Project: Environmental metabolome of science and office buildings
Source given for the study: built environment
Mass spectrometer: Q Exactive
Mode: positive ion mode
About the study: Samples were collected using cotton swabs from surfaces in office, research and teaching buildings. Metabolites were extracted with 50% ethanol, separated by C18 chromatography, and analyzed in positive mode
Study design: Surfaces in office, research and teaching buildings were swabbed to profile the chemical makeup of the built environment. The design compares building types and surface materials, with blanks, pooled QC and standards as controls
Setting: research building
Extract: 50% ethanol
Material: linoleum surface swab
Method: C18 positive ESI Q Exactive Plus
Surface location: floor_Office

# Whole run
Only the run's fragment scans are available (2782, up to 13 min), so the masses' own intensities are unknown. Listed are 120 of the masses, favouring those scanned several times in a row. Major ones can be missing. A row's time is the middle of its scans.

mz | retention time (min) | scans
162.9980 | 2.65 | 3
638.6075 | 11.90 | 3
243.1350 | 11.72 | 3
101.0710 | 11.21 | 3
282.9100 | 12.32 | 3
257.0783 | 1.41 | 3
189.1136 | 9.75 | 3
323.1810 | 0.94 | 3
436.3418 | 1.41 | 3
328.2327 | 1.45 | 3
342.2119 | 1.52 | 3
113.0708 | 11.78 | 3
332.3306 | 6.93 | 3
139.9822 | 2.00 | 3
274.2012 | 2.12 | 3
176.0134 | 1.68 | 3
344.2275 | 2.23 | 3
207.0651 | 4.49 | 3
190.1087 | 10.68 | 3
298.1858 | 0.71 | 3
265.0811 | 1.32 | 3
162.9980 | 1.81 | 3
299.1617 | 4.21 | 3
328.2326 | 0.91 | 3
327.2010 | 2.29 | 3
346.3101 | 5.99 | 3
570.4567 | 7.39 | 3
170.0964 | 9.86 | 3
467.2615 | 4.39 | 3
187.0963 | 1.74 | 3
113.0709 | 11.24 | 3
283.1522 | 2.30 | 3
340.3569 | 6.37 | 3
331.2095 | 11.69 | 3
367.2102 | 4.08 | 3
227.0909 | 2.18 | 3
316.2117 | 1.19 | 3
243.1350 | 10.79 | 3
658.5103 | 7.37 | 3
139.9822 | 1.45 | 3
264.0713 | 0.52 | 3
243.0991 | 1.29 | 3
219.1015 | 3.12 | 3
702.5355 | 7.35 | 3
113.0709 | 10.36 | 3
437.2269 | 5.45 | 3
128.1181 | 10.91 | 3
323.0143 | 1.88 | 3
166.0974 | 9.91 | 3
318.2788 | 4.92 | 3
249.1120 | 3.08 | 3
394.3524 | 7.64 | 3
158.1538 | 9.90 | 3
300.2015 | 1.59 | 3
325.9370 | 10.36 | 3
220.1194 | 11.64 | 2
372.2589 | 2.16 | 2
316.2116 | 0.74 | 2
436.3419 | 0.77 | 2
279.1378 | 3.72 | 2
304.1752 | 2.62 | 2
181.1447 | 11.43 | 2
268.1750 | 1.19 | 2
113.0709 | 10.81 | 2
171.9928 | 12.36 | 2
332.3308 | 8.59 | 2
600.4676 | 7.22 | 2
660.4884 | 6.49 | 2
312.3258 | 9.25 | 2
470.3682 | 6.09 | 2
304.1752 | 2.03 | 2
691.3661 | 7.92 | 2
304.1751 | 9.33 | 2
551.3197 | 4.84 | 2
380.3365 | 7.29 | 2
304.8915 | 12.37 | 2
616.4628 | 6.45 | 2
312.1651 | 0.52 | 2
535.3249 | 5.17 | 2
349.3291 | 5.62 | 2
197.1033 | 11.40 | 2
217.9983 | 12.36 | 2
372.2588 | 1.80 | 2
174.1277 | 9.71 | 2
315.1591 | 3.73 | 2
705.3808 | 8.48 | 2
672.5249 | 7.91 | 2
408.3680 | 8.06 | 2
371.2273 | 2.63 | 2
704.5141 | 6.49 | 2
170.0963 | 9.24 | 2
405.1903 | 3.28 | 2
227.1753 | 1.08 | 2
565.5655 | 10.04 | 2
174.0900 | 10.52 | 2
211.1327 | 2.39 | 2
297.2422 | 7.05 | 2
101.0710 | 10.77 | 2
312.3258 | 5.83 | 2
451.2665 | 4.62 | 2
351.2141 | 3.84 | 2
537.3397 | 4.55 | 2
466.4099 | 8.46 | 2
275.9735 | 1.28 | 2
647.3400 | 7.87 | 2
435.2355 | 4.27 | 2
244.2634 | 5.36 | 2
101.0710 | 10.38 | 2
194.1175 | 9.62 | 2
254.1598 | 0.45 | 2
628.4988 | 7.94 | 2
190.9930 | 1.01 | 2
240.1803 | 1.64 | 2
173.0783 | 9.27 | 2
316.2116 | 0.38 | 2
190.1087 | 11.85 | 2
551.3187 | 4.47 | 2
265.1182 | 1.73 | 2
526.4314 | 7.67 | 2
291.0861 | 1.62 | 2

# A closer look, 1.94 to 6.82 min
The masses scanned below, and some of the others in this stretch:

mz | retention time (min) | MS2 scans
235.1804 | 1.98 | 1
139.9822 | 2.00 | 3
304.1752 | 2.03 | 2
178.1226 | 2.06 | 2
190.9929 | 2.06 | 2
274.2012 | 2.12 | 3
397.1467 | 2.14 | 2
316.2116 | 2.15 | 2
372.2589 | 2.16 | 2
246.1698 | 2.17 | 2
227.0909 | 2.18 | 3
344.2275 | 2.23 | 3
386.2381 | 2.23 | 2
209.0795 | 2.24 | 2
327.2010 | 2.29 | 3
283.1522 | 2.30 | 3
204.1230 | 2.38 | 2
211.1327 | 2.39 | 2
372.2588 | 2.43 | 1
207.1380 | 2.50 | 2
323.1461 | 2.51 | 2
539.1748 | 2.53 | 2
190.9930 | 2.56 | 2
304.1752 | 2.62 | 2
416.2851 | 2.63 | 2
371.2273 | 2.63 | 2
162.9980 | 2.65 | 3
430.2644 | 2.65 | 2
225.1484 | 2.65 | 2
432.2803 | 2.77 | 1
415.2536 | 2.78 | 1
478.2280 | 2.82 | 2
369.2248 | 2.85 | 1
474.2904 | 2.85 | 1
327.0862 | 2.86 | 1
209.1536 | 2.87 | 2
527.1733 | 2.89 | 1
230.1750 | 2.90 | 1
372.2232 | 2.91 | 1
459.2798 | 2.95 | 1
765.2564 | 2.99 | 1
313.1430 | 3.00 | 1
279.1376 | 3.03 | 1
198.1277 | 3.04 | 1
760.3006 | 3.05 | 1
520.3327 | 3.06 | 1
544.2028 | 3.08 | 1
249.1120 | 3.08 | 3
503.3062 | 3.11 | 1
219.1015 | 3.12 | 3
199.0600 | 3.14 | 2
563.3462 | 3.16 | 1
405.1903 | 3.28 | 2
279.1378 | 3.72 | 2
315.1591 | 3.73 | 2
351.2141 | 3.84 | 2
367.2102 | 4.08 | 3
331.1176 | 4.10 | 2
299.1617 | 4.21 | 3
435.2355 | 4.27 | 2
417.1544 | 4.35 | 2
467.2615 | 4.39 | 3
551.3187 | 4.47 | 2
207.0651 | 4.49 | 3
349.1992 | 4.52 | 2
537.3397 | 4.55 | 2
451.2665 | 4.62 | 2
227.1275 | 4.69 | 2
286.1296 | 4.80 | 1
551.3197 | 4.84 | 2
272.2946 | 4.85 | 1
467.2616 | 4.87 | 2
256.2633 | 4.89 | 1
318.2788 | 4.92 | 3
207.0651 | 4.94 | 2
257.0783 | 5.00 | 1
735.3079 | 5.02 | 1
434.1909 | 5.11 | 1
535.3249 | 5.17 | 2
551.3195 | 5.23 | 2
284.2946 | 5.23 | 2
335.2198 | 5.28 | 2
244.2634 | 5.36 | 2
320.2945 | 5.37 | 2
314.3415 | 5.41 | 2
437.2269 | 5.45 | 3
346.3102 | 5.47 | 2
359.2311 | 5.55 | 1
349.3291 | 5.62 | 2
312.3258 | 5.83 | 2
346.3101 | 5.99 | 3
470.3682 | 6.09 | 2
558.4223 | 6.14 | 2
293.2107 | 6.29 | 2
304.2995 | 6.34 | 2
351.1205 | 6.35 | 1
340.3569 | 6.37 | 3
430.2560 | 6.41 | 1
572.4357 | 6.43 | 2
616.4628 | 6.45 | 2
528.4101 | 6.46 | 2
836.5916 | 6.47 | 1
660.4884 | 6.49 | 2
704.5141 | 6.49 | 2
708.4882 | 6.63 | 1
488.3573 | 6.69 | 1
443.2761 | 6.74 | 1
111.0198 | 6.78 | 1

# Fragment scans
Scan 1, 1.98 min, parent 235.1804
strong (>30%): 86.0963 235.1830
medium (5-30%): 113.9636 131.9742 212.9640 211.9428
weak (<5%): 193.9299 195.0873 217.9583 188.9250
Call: C14H23N2O+; most likely C14H22N2O as [M+H]+. No structure assigned. This scan alone may not settle the call.
Peak formulas, by exact mass: 235.1830 = precursor; 86.0963 = C5H12N+

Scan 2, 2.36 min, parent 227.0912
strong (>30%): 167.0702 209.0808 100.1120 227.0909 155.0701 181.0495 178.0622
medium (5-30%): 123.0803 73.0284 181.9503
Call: The ion is C11H15O5+. May be an in-source fragment.
Peak formulas, by exact mass: 227.0909 = precursor; 209.0808 = C11H13O4+; 181.0495 = C9H9O4+; 178.0622 = C10H10O3+•; 167.0702 = C9H11O3+; 155.0701 = C8H11O3+; 123.0803 = C8H11O+; 73.0284 = C3H5O2+

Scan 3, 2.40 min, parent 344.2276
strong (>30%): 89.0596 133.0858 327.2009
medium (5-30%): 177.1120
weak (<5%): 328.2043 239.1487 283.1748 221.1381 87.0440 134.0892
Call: [M+NH4]+ of C14H30O8: heptaethylene glycol, OCCOCCOCCOCCOCCOCCOCCO.
Possible structures for C14H30O8 [M+NH4]+ (probability): 96% heptaethylene glycol, OCCOCCOCCOCCOCCOCCOCCO; 4% not listed
Peak formulas, by exact mass: 327.2009 = C14H31O8+; 177.1120 = C8H17O4+ (*CCOCCOCCOCCO); 133.0858 = C6H13O3+ (*CCOCCOCCO); 89.0596 = C4H9O2+ (*CCOCCO)

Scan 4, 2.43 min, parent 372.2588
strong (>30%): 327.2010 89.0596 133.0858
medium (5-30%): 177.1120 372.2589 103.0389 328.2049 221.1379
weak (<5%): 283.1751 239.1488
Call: C16H38NO8+; most likely C16H34O8 as [M+NH4]+. No structure assigned. Class: Organooxygen compounds.
Possible structures for C16H34O8 [M+NH4]+ (probability): 20% CCOCCOCCOCCOCCOCCOCCOCCO; 80% not listed
Peak formulas, by exact mass: 372.2589 = precursor; 327.2010 = C14H31O8+; 283.1751 = C12H27O7+; 239.1488 = C10H23O6+; 177.1120 = C8H17O4+; 133.0858 = C6H13O3+; 103.0389 = C4H7O3+; 89.0596 = C4H9O2+

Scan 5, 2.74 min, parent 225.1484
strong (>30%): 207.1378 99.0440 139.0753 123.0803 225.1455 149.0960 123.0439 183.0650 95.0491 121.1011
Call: The ion is C13H21O3+.
Peak formulas, by exact mass: 207.1378 = C13H19O2+; 149.0960 = C10H13O+; 139.0753 = C8H11O2+; 123.0803 = C8H11O+; 123.0439 = C7H7O2+; 121.1011 = C9H13+; 99.0440 = C5H7O2+; 95.0491 = C6H7O+

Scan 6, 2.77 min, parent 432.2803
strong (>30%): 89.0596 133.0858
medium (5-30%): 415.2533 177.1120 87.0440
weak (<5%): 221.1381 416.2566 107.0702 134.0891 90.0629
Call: Likely Nonaethylene glycol, OCCOCCOCCOCCOCCOCCOCCOCCOCCO (C18H38O10, [M+NH4]+).
Possible structures for C18H38O10 [M+NH4]+ (probability): 88% Nonaethylene glycol, OCCOCCOCCOCCOCCOCCOCCOCCOCCO; 12% not listed
Peak formulas, by exact mass: 415.2533 = C18H39O10+; 177.1120 = C8H17O4+ (*CCOCCOCCOCCO); 133.0858 = C6H13O3+ (*CCOCCOCCO); 89.0596 = C4H9O2+ (*CCOCCO); 87.0440 = C4H7O2+

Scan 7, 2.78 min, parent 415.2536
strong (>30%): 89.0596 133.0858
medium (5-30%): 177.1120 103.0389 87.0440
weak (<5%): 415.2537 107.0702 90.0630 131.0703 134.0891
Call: Appears at about the same time as scan 6, and together they fit one molecule, C18H38O10, as [M+NH4]+ there and [M+H]+ here. [M+H]+ of C18H38O10. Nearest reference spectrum Nonaethylene glycol, OCCOCCOCCOCCOCCOCCOCCOCCOCCO; the fit is partial, so an isomer is as likely.
Peak formulas, by exact mass: 415.2537 = precursor; 177.1120 = C8H17O4+; 133.0858 = C6H13O3+; 131.0703 = C6H11O3+; 107.0702 = C4H11O3+; 89.0596 = C4H9O2+; 87.0440 = C4H7O2+

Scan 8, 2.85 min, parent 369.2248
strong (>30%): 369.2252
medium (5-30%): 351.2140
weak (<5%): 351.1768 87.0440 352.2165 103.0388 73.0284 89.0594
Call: C18H34NaO6+; most likely C18H34O6 as [M+Na]+. No structure assigned.
Peak formulas, by exact mass: 369.2252 = precursor; 351.2140 = C18H32NaO5+; 103.0388 = C4H7O3+; 89.0594 = C4H9O2+; 87.0440 = C4H7O2+; 73.0284 = C3H5O2+

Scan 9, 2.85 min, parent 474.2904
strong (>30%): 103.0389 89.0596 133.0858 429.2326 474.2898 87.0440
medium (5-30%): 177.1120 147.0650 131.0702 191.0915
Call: C20H44NO11+; most likely C20H40O11 as [M+NH4]+. No structure assigned.
Possible structures for C20H40O11 [M+NH4]+ (probability): 19% CCOC(=O)COCCOCCOCCOCCOCCOCCOCCOCCO (in silico); 81% not listed
Peak formulas, by exact mass: 474.2898 = precursor; 429.2326 = C18H37O11+; 191.0915 = C8H15O5+; 177.1120 = C8H17O4+; 147.0650 = C6H11O4+; 133.0858 = C6H13O3+; 131.0702 = C6H11O3+; 103.0389 = C4H7O3+; 89.0596 = C4H9O2+; 87.0440 = C4H7O2+

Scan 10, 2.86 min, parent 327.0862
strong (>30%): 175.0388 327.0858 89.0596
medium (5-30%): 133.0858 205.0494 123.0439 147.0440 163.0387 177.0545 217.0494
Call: The ion is C18H15O6+. Class: Flavonoids.
Peak formulas, by exact mass: 327.0858 = precursor; 217.0494 = C12H9O4+; 205.0494 = C11H9O4+; 177.0545 = C10H9O3+; 175.0388 = C10H7O3+; 163.0387 = C9H7O3+; 147.0440 = C9H7O2+; 123.0439 = C7H7O2+

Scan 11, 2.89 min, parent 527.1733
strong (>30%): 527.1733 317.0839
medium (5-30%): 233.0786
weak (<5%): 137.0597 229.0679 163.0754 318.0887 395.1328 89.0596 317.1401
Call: C22H32NaO13+; most likely C22H32O13 as [M+Na]+. No structure assigned.
Possible structures for C22H32O13 [M+Na]+ (probability): 18% COc1cc(C=CCO)cc(OC)c1OC1OC(COC2OCC(O)(CO)C2O)C(O)C(O)C1O; 82% not listed
Peak formulas, by exact mass: 527.1733 = precursor; 395.1328 = C19H23O9+; 317.0839 = C11H18NaO9+; 233.0786 = C11H14NaO4+; 229.0679 = C8H14NaO6+; 163.0754 = C10H11O2+; 137.0597 = C8H9O2+; 89.0596 = C4H9O2+

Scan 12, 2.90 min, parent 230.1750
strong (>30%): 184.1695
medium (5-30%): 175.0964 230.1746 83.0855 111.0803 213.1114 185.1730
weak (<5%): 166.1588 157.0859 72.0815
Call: C12H24NO3+; most likely C12H23NO3 as [M+H]+. No structure assigned.
Peak formulas, by exact mass: 230.1746 = precursor; 184.1695 = C11H22NO+; 166.1588 = C11H20N+; 157.0859 = C8H13O3+; 111.0803 = C7H11O+; 83.0855 = C6H11+

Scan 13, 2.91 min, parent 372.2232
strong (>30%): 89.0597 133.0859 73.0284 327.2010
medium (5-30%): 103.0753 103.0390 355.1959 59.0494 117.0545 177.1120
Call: C15H34NO9+; most likely C15H30O9 as [M+NH4]+. No structure assigned.
Possible structures for C15H30O9 [M+NH4]+ (probability): 22% O=COCCOCCOCCOCCOCCOCCOCCO (in silico); 5% O=C(O)CCOCCOCCOCCOCCOCCOCCO; 73% not listed
Peak formulas, by exact mass: 355.1959 = C15H31O9+; 327.2010 = C14H31O8+; 177.1120 = C8H17O4+; 133.0859 = C6H13O3+; 117.0545 = C5H9O3+; 103.0753 = C5H11O2+; 103.0390 = C4H7O3+; 89.0597 = C4H9O2+; 73.0284 = C3H5O2+; 59.0494 = C3H7O+

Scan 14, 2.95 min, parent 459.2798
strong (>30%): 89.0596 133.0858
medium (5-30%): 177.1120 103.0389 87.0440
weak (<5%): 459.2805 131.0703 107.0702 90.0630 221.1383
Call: [M+H]+ of C20H42O11: decaethylene glycol, OCCOCCOCCOCCOCCOCCOCCOCCOCCOCCO. Class: Organooxygen compounds.
Possible structures for C20H42O11 [M+H]+ (probability): 91% decaethylene glycol, OCCOCCOCCOCCOCCOCCOCCOCCOCCOCCO; 9% not listed
Peak formulas, by exact mass: 459.2805 = precursor; 177.1120 = C8H17O4+ (*CCOCCOCCOCCO); 133.0858 = C6H13O3+ (*CCOCCOCCO); 103.0389 = C4H7O3+; 89.0596 = C4H9O2+ (*CCOCCO); 87.0440 = C4H7O2+

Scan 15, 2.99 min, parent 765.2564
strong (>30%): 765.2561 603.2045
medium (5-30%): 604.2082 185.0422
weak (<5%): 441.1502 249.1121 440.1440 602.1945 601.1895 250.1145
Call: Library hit: Eleutheroside E; C34H46O18; [M+Na]+; COc1cc(C2OCC3C(c4cc(OC)c(OC5OC(CO)C(O)C(O)C5O)c(OC)c4)OCC23)cc(OC)c1OC1OC(CO)C(O)C(O)C1O. A positional isomer or stereoisomer could give the same spectrum.
Peak formulas, by exact mass: 765.2561 = precursor; 603.2045 = C28H36NaO13+; 601.1895 = C28H34NaO13+; 441.1502 = C22H26NaO8+; 185.0422 = C6H10NaO5+

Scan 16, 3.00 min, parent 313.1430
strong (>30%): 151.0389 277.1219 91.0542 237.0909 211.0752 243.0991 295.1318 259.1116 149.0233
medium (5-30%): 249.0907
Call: The ion is C19H21O4+.
Peak formulas, by exact mass: 295.1318 = C19H19O3+; 277.1219 = C19H17O2+; 259.1116 = C19H15O+; 249.0907 = C17H13O2+; 237.0909 = C16H13O2+; 211.0752 = C14H11O2+; 151.0389 = C8H7O3+; 149.0233 = C8H5O3+; 91.0542 = C7H7+

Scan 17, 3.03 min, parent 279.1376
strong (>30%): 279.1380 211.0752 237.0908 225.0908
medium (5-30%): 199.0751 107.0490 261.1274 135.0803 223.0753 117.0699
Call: The ion is C19H19O2+.
Peak formulas, by exact mass: 279.1380 = precursor; 261.1274 = C19H17O+; 237.0908 = C16H13O2+; 225.0908 = C15H13O2+; 223.0753 = C15H11O2+; 211.0752 = C14H11O2+; 199.0751 = C13H11O2+; 135.0803 = C9H11O+; 117.0699 = C9H9+; 107.0490 = C7H7O+

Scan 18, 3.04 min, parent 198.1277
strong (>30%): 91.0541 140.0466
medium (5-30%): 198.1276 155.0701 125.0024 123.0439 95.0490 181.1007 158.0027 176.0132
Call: The ion is C14H16N+.
Peak formulas, by exact mass: 198.1276 = precursor; 181.1007 = C14H13+; 91.0541 = C7H7+

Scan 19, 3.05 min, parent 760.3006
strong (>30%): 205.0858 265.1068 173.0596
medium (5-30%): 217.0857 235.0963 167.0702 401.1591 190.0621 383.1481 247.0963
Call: Elutes with scan 15, and together they fit one molecule, C34H46O18, as [M+Na]+ there and [M+NH4]+ here. [M+NH4]+, C34H46O18, COc1cc(C2OCC3C(c4cc(OC)c(OC5OC(CO)C(O)C(O)C5O)c(OC)c4)OCC23)cc(OC)c1OC1OC(CO)C(O)C(O)C1O, Eleutheroside E [level 2] No standard was run, so an isomer is possible.
Peak formulas, by exact mass: 401.1591 = C22H25O7+; 383.1481 = C22H23O6+; 265.1068 = C14H17O5+; 247.0963 = C14H15O4+; 235.0963 = C13H15O4+; 217.0857 = C13H13O3+; 205.0858 = C12H13O3+; 173.0596 = C11H9O2+; 167.0702 = C9H11O3+

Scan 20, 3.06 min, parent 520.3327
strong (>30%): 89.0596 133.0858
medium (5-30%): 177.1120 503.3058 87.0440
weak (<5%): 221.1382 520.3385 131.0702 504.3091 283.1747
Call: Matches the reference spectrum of undecaethylene glycol. Formula C22H46O12, ion [M+NH4]+, structure OCCOCCOCCOCCOCCOCCOCCOCCOCCOCCOCCO.
Peak formulas, by exact mass: 520.3385 = precursor; 503.3058 = C22H47O12+; 221.1382 = C10H21O5+ (*CCOCCOCCOCCOCCO); 177.1120 = C8H17O4+ (*CCOCCOCCOCCO); 133.0858 = C6H13O3+ (*CCOCCOCCO); 131.0702 = C6H11O3+; 89.0596 = C4H9O2+ (*CCOCCO); 87.0440 = C4H7O2+

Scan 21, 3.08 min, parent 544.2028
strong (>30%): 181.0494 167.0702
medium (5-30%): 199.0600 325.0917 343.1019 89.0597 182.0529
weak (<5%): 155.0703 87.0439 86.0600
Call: C24H34NO13+; most likely C24H30O13 as [M+NH4]+. No structure assigned.
Possible structures for C24H30O13 [M+NH4]+ (probability): 18% COc1cc(C(=O)OCC2OC(Oc3c(OC)cc(CO)cc3OC)C(O)C(O)C2O)cc(OC)c1O (in silico); 3% COc1cc(COC2OC(COC(=O)c3cc(OC)c(O)c(OC)c3)C(O)C(O)C2O)cc(OC)c1O (in silico); 79% not listed
Peak formulas, by exact mass: 343.1019 = C15H19O9+; 325.0917 = C15H17O8+; 199.0600 = C9H11O5+; 181.0494 = C9H9O4+; 167.0702 = C9H11O3+; 155.0703 = C8H11O3+; 89.0597 = C4H9O2+

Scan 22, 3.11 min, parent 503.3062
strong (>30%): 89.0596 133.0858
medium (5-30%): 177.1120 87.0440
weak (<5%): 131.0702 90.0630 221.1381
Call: Elutes with scan 20, and together they fit one molecule, C22H46O12, as [M+NH4]+ there and [M+H]+ here. C22H46O12, seen as [M+H]+. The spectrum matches undecaethylene glycol, O(CCOCCOCCOCCO)CCOCCOCCOCCOCCOCCOCCO (MSI level 2).
Peak formulas, by exact mass: 221.1381 = C10H21O5+ (*CCOCCOCCOCCOCCO); 177.1120 = C8H17O4+ (*CCOCCOCCOCCO); 133.0858 = C6H13O3+ (*CCOCCOCCO); 131.0702 = C6H11O3+; 89.0596 = C4H9O2+ (*CCOCCO); 87.0440 = C4H7O2+

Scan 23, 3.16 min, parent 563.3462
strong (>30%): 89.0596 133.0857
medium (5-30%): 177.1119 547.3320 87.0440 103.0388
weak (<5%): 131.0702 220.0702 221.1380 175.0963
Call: C24H52NO13+; most likely C24H48O13 as [M+NH4]+. No structure assigned. The selected precursor is its M+1 isotope peak.

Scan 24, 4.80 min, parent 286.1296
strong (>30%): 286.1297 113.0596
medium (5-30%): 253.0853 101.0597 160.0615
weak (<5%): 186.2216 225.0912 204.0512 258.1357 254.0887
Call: Small ions: 160.0615 C7H6N5+, 113.0596 C6H9O2+, 101.0597 C5H9O2+. Formula candidates: C14H16N5O2+, score 0.48. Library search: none.

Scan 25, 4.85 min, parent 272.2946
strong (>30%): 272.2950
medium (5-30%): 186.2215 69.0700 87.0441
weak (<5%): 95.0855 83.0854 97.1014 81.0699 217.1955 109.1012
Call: Ion formula probably C17H38NO+. The call may need more than this one scan.
Peak formulas, by exact mass: 272.2950 = precursor; 186.2215 = C12H28N+; 109.1012 = C8H13+; 97.1014 = C7H13+; 95.0855 = C7H11+; 83.0854 = C6H11+; 81.0699 = C6H9+; 69.0700 = C5H9+

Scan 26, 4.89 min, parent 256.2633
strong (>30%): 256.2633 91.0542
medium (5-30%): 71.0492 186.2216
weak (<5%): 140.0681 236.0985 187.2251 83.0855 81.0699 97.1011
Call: The ion is C16H34NO+.
Peak formulas, by exact mass: 256.2633 = precursor; 186.2216 = C12H28N+; 71.0492 = C4H7O+

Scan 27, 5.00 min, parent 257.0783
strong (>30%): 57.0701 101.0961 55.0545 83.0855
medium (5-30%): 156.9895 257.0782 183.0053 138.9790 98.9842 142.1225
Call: Formula candidates: C8H18O7P+, score 0.58; C13H14NaO4+, score 0.16. If right, neutral C8H17O7P, [M+H]+. Under C8H18O7P+: fragments: 183.0053 C4H8O6P+, 156.9895 C2H6O6P+, 138.9790 C2H4O5P+, 101.0961 C6H13O+, 98.9842 H4O4P+, 83.0855 C6H11+, 57.0701 C4H9+, 55.0545 C4H7+. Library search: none.

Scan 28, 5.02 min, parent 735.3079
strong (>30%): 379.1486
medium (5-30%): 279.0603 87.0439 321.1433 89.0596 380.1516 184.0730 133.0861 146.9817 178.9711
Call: C28H58NaO16P2+; most likely C14H29O8P as [2M+Na]+. No structure assigned. This ion alone may not settle the call.
Peak formulas, by exact mass: 379.1486 = C14H29NaO8P+; 321.1433 = C12H27NaO6P+; 279.0603 = C8H17NaO7P+; 178.9711 = C2H5NaO6P+; 146.9817 = C2H5NaO4P+; 133.0861 = C6H13O3+; 89.0596 = C4H9O2+; 87.0439 = C4H7O2+

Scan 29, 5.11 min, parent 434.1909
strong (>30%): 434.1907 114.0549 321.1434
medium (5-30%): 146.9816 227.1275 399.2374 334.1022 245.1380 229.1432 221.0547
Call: Small ions: 114.0549 C5H8NO2+. Formula candidates: C17H34NNaO8P+, score 0.12. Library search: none.

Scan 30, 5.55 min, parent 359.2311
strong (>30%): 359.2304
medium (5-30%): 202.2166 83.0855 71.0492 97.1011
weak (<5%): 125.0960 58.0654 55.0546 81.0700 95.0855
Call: Small ions: 125.0960 C8H13O+, 97.1011 C7H13+, 95.0855 C7H11+, 83.0855 C6H11+, 81.0700 C6H9+, 71.0492 C4H7O+, 58.0654 C3H8N+, 55.0546 C4H7+. No confident formula. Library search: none.

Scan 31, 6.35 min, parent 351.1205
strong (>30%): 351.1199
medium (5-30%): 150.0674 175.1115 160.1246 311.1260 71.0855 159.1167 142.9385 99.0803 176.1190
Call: [M+Na]+ of C19H20O5; best candidate, uncertain: 2-(2-benzoyloxyethoxy)ethyl 4-methylbenzoate, Cc1ccc(C(=O)OCCOCCOC(=O)c2ccccc2)cc1. This ion alone may not settle the call.
Peak formulas, by exact mass: 351.1199 = precursor; 176.1190 = C12H16O+•; 175.1115 = C12H15O+; 160.1246 = C12H16+•; 159.1167 = C12H15+; 150.0674 = C9H10O2+•; 99.0803 = C6H11O+; 71.0855 = C5H11+

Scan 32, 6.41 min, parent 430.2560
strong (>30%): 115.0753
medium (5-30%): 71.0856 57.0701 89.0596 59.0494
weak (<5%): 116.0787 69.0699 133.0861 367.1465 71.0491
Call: C18H41NO8P+; most likely C18H37O8P as [M+NH4]+. No structure assigned. Class: Organic phosphoric acids and derivatives. This ion alone may not settle the call.
Peak formulas, by exact mass: 115.0753 = C6H11O2+; 89.0596 = C4H9O2+; 71.0856 = C5H11+; 59.0494 = C3H7O+; 57.0701 = C4H9+

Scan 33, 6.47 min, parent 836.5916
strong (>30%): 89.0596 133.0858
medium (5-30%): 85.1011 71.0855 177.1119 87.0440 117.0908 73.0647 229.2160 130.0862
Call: C40H86NO16+; most likely C40H82O16 as [M+NH4]+. No structure assigned.
Possible structures for C40H82O16 [M+NH4]+ (probability): 43% CCCCCCCCCCOCCOCCOCCOCCOCCOCCOCCOCCOCCOCCOCCOCCOCCOCCOCCO; 57% not listed
Peak formulas, by exact mass: 229.2160 = C14H29O2+; 177.1119 = C8H17O4+; 133.0858 = C6H13O3+; 117.0908 = C6H13O2+; 89.0596 = C4H9O2+; 87.0440 = C4H7O2+; 85.1011 = C6H13+; 73.0647 = C4H9O+; 71.0855 = C5H11+

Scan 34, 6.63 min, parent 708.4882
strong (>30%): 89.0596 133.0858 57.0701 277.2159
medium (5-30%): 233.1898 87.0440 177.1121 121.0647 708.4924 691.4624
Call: The ion is C36H70NO12+. Class: Benzene and substituted derivatives.
Peak formulas, by exact mass: 708.4924 = precursor; 691.4624 = C36H67O12+; 277.2159 = C18H29O2+; 233.1898 = C16H25O+; 177.1121 = C8H17O4+; 133.0858 = C6H13O3+; 121.0647 = C8H9O+; 89.0596 = C4H9O2+; 87.0440 = C4H7O2+; 57.0701 = C4H9+

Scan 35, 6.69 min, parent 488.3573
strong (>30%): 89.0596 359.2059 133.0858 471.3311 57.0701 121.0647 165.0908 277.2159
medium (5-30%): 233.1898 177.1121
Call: The ion is C26H50NO7+. Class: Benzene and substituted derivatives.
Peak formulas, by exact mass: 471.3311 = C26H47O7+; 359.2059 = C18H31O7+; 233.1898 = C16H25O+; 165.0908 = C10H13O2+; 121.0647 = C8H9O+; 57.0701 = C4H9+

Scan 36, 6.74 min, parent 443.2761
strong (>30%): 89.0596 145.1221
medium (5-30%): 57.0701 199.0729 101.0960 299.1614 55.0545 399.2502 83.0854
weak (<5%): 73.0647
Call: C20H44O8P+; most likely C20H43O8P as [M+H]+. No structure assigned.
Possible structures for C20H43O8P [M+H]+ (probability): 9% CCCCOCCOCCOP(=O)(OCCOCCCC)OCCOCCCC (in silico); 8% CCCCOCCOCCOP(=O)(OCCCC)OCCOCCOCCCC (in silico); 83% not listed
Peak formulas, by exact mass: 399.2502 = C18H40O7P+; 299.1614 = C12H28O6P+; 199.0729 = C6H16O5P+; 145.1221 = C8H17O2+; 101.0960 = C6H13O+; 89.0596 = C4H9O2+; 83.0854 = C6H11+; 73.0647 = C4H9O+; 57.0701 = C4H9+; 55.0545 = C4H7+

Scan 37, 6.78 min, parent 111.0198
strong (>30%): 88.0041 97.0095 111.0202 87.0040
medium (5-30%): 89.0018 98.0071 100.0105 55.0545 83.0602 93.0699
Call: No confident formula. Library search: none.

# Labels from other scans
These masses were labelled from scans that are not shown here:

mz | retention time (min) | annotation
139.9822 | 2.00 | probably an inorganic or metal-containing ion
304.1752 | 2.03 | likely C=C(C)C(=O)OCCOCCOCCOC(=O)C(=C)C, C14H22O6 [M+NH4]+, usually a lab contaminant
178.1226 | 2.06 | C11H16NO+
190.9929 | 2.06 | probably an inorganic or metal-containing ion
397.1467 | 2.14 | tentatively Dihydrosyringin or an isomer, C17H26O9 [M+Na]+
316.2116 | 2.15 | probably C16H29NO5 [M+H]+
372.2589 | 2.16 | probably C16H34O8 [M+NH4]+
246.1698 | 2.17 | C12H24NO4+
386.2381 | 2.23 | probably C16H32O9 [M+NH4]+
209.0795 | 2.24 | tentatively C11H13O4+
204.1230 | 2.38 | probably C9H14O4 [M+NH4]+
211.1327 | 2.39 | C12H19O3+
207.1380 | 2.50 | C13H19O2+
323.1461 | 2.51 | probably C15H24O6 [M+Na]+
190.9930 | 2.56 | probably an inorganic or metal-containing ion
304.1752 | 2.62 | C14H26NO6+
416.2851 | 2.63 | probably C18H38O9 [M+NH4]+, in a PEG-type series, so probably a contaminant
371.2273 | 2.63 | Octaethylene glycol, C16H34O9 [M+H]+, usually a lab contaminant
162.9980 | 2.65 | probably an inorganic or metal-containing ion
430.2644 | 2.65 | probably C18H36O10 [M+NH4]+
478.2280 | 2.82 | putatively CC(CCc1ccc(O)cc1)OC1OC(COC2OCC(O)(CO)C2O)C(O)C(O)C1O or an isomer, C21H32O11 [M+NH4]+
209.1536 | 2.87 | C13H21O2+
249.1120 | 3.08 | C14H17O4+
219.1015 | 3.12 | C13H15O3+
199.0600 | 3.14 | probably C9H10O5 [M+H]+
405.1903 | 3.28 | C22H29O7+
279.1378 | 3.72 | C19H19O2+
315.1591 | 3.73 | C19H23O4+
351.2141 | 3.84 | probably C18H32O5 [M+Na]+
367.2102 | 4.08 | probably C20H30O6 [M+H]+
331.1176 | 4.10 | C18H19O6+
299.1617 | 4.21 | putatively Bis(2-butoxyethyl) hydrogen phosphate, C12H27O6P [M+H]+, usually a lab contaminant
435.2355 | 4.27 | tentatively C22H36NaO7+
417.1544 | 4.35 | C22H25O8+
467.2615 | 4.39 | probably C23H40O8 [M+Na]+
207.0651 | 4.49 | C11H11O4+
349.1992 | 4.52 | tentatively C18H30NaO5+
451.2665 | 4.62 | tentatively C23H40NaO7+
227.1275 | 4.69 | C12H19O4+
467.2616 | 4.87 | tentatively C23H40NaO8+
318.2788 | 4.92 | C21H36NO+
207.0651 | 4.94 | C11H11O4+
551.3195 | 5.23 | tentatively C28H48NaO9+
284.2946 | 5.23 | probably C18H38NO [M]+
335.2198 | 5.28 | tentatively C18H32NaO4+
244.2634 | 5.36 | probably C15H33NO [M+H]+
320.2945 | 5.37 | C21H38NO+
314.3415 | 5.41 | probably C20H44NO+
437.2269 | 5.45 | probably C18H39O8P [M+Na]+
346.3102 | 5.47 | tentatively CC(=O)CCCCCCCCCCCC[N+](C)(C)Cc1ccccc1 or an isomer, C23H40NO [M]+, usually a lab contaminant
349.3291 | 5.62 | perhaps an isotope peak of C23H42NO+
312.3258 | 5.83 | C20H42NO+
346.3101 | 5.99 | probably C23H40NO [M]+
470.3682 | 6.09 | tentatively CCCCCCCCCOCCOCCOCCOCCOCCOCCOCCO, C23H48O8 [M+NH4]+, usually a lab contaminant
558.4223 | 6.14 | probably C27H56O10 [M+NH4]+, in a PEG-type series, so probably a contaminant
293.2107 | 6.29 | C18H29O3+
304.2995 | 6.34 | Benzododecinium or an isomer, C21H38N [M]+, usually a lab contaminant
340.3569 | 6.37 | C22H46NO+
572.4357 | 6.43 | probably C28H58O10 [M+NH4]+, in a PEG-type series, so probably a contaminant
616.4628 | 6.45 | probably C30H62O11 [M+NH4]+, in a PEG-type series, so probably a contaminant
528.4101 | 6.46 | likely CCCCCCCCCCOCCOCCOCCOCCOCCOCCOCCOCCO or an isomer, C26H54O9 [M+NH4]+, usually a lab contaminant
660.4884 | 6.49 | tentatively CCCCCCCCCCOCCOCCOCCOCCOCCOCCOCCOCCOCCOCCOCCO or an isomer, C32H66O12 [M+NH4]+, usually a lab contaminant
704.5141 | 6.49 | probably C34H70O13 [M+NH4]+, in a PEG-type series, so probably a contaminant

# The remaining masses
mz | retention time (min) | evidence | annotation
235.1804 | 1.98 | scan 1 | probably C14H22N2O [M+H]+
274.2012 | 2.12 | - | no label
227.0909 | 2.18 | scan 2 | C11H15O5+
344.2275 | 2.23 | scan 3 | heptaethylene glycol, C14H30O8 [M+NH4]+, usually a lab contaminant
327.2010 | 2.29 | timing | probably [M+H]+ of the molecule that gives 344.2275 (heptaethylene glycol), usually a lab contaminant
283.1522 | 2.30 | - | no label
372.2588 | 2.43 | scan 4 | probably C16H34O8 [M+NH4]+, in a PEG-type series, so probably a contaminant
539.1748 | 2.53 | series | likely a PEG-type polymer or detergent, one of a series 44.026 Da apart in neutral mass
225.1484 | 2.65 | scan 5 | C13H21O3+
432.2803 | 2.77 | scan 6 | likely Nonaethylene glycol, C18H38O10 [M+NH4]+, usually a lab contaminant
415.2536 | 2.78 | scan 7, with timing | probably [M+H]+ of the molecule that gives 432.2803 (likely Nonaethylene glycol), usually a lab contaminant
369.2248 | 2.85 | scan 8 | probably C18H34O6 [M+Na]+
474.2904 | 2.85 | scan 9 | probably C20H40O11 [M+NH4]+
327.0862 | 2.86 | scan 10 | C18H15O6+
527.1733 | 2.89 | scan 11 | probably C22H32O13 [M+Na]+
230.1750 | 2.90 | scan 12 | probably C12H23NO3 [M+H]+
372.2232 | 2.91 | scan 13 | probably C15H30O9 [M+NH4]+
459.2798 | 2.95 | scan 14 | decaethylene glycol, C20H42O11 [M+H]+, usually a lab contaminant
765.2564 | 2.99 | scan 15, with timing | probably [M+Na]+ of the molecule that gives 760.3006 (putatively Eleutheroside E or an isomer)
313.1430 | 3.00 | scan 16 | C19H21O4+
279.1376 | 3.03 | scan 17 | C19H19O2+
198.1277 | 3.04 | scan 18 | C14H16N+
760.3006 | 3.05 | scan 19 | putatively Eleutheroside E or an isomer, C34H46O18 [M+NH4]+
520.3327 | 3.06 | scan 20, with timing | probably [M+NH4]+ of the molecule that gives 503.3062 (putatively undecaethylene glycol), usually a lab contaminant
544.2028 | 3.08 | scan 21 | probably C24H30O13 [M+NH4]+
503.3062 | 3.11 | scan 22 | putatively undecaethylene glycol, C22H46O12 [M+H]+, usually a lab contaminant
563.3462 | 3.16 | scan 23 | perhaps an isotope peak of C24H52NO13+
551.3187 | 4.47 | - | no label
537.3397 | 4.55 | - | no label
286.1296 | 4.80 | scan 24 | no label
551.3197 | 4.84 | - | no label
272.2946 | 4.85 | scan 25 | tentatively C17H38NO+
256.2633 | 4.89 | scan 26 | C16H34NO+
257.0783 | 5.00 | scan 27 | no label
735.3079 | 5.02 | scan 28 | probably C14H29O8P [2M+Na]+
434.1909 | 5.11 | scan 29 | no label
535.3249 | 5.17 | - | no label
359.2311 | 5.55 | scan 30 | no label
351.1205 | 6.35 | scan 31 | tentatively 2-(2-benzoyloxyethoxy)ethyl 4-methylbenzoate, C19H20O5 [M+Na]+, usually a lab contaminant
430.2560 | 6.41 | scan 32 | probably C18H37O8P [M+NH4]+
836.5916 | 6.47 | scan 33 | probably C40H82O16 [M+NH4]+, in a PEG-type series, so probably a contaminant
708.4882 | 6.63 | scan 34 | C36H70NO12+, in a PEG-type series, so probably a contaminant
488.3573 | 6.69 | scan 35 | C26H50NO7+, in a PEG-type series, so probably a contaminant
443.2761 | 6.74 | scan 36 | probably C20H43O8P [M+H]+
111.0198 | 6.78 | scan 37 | no label

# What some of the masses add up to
- At 2.23 min, 2 masses probably come from one molecule, heptaethylene glycol (C14H30O8), usually a lab contaminant: 344.2275 [M+NH4]+ and 327.2010 [M+H]+.
- At 2.77 min, 2 masses probably come from one molecule, likely Nonaethylene glycol (C18H38O10), usually a lab contaminant: 432.2803 [M+NH4]+ and 415.2536 [M+H]+.
- At 3.05 min, 2 masses probably come from one molecule, putatively Eleutheroside E or an isomer (C34H46O18): 760.3006 [M+NH4]+ and 765.2564 [M+Na]+.
- At 3.11 min, 2 masses probably come from one molecule, putatively undecaethylene glycol (C22H46O12), usually a lab contaminant: 503.3062 [M+H]+ and 520.3327 [M+NH4]+.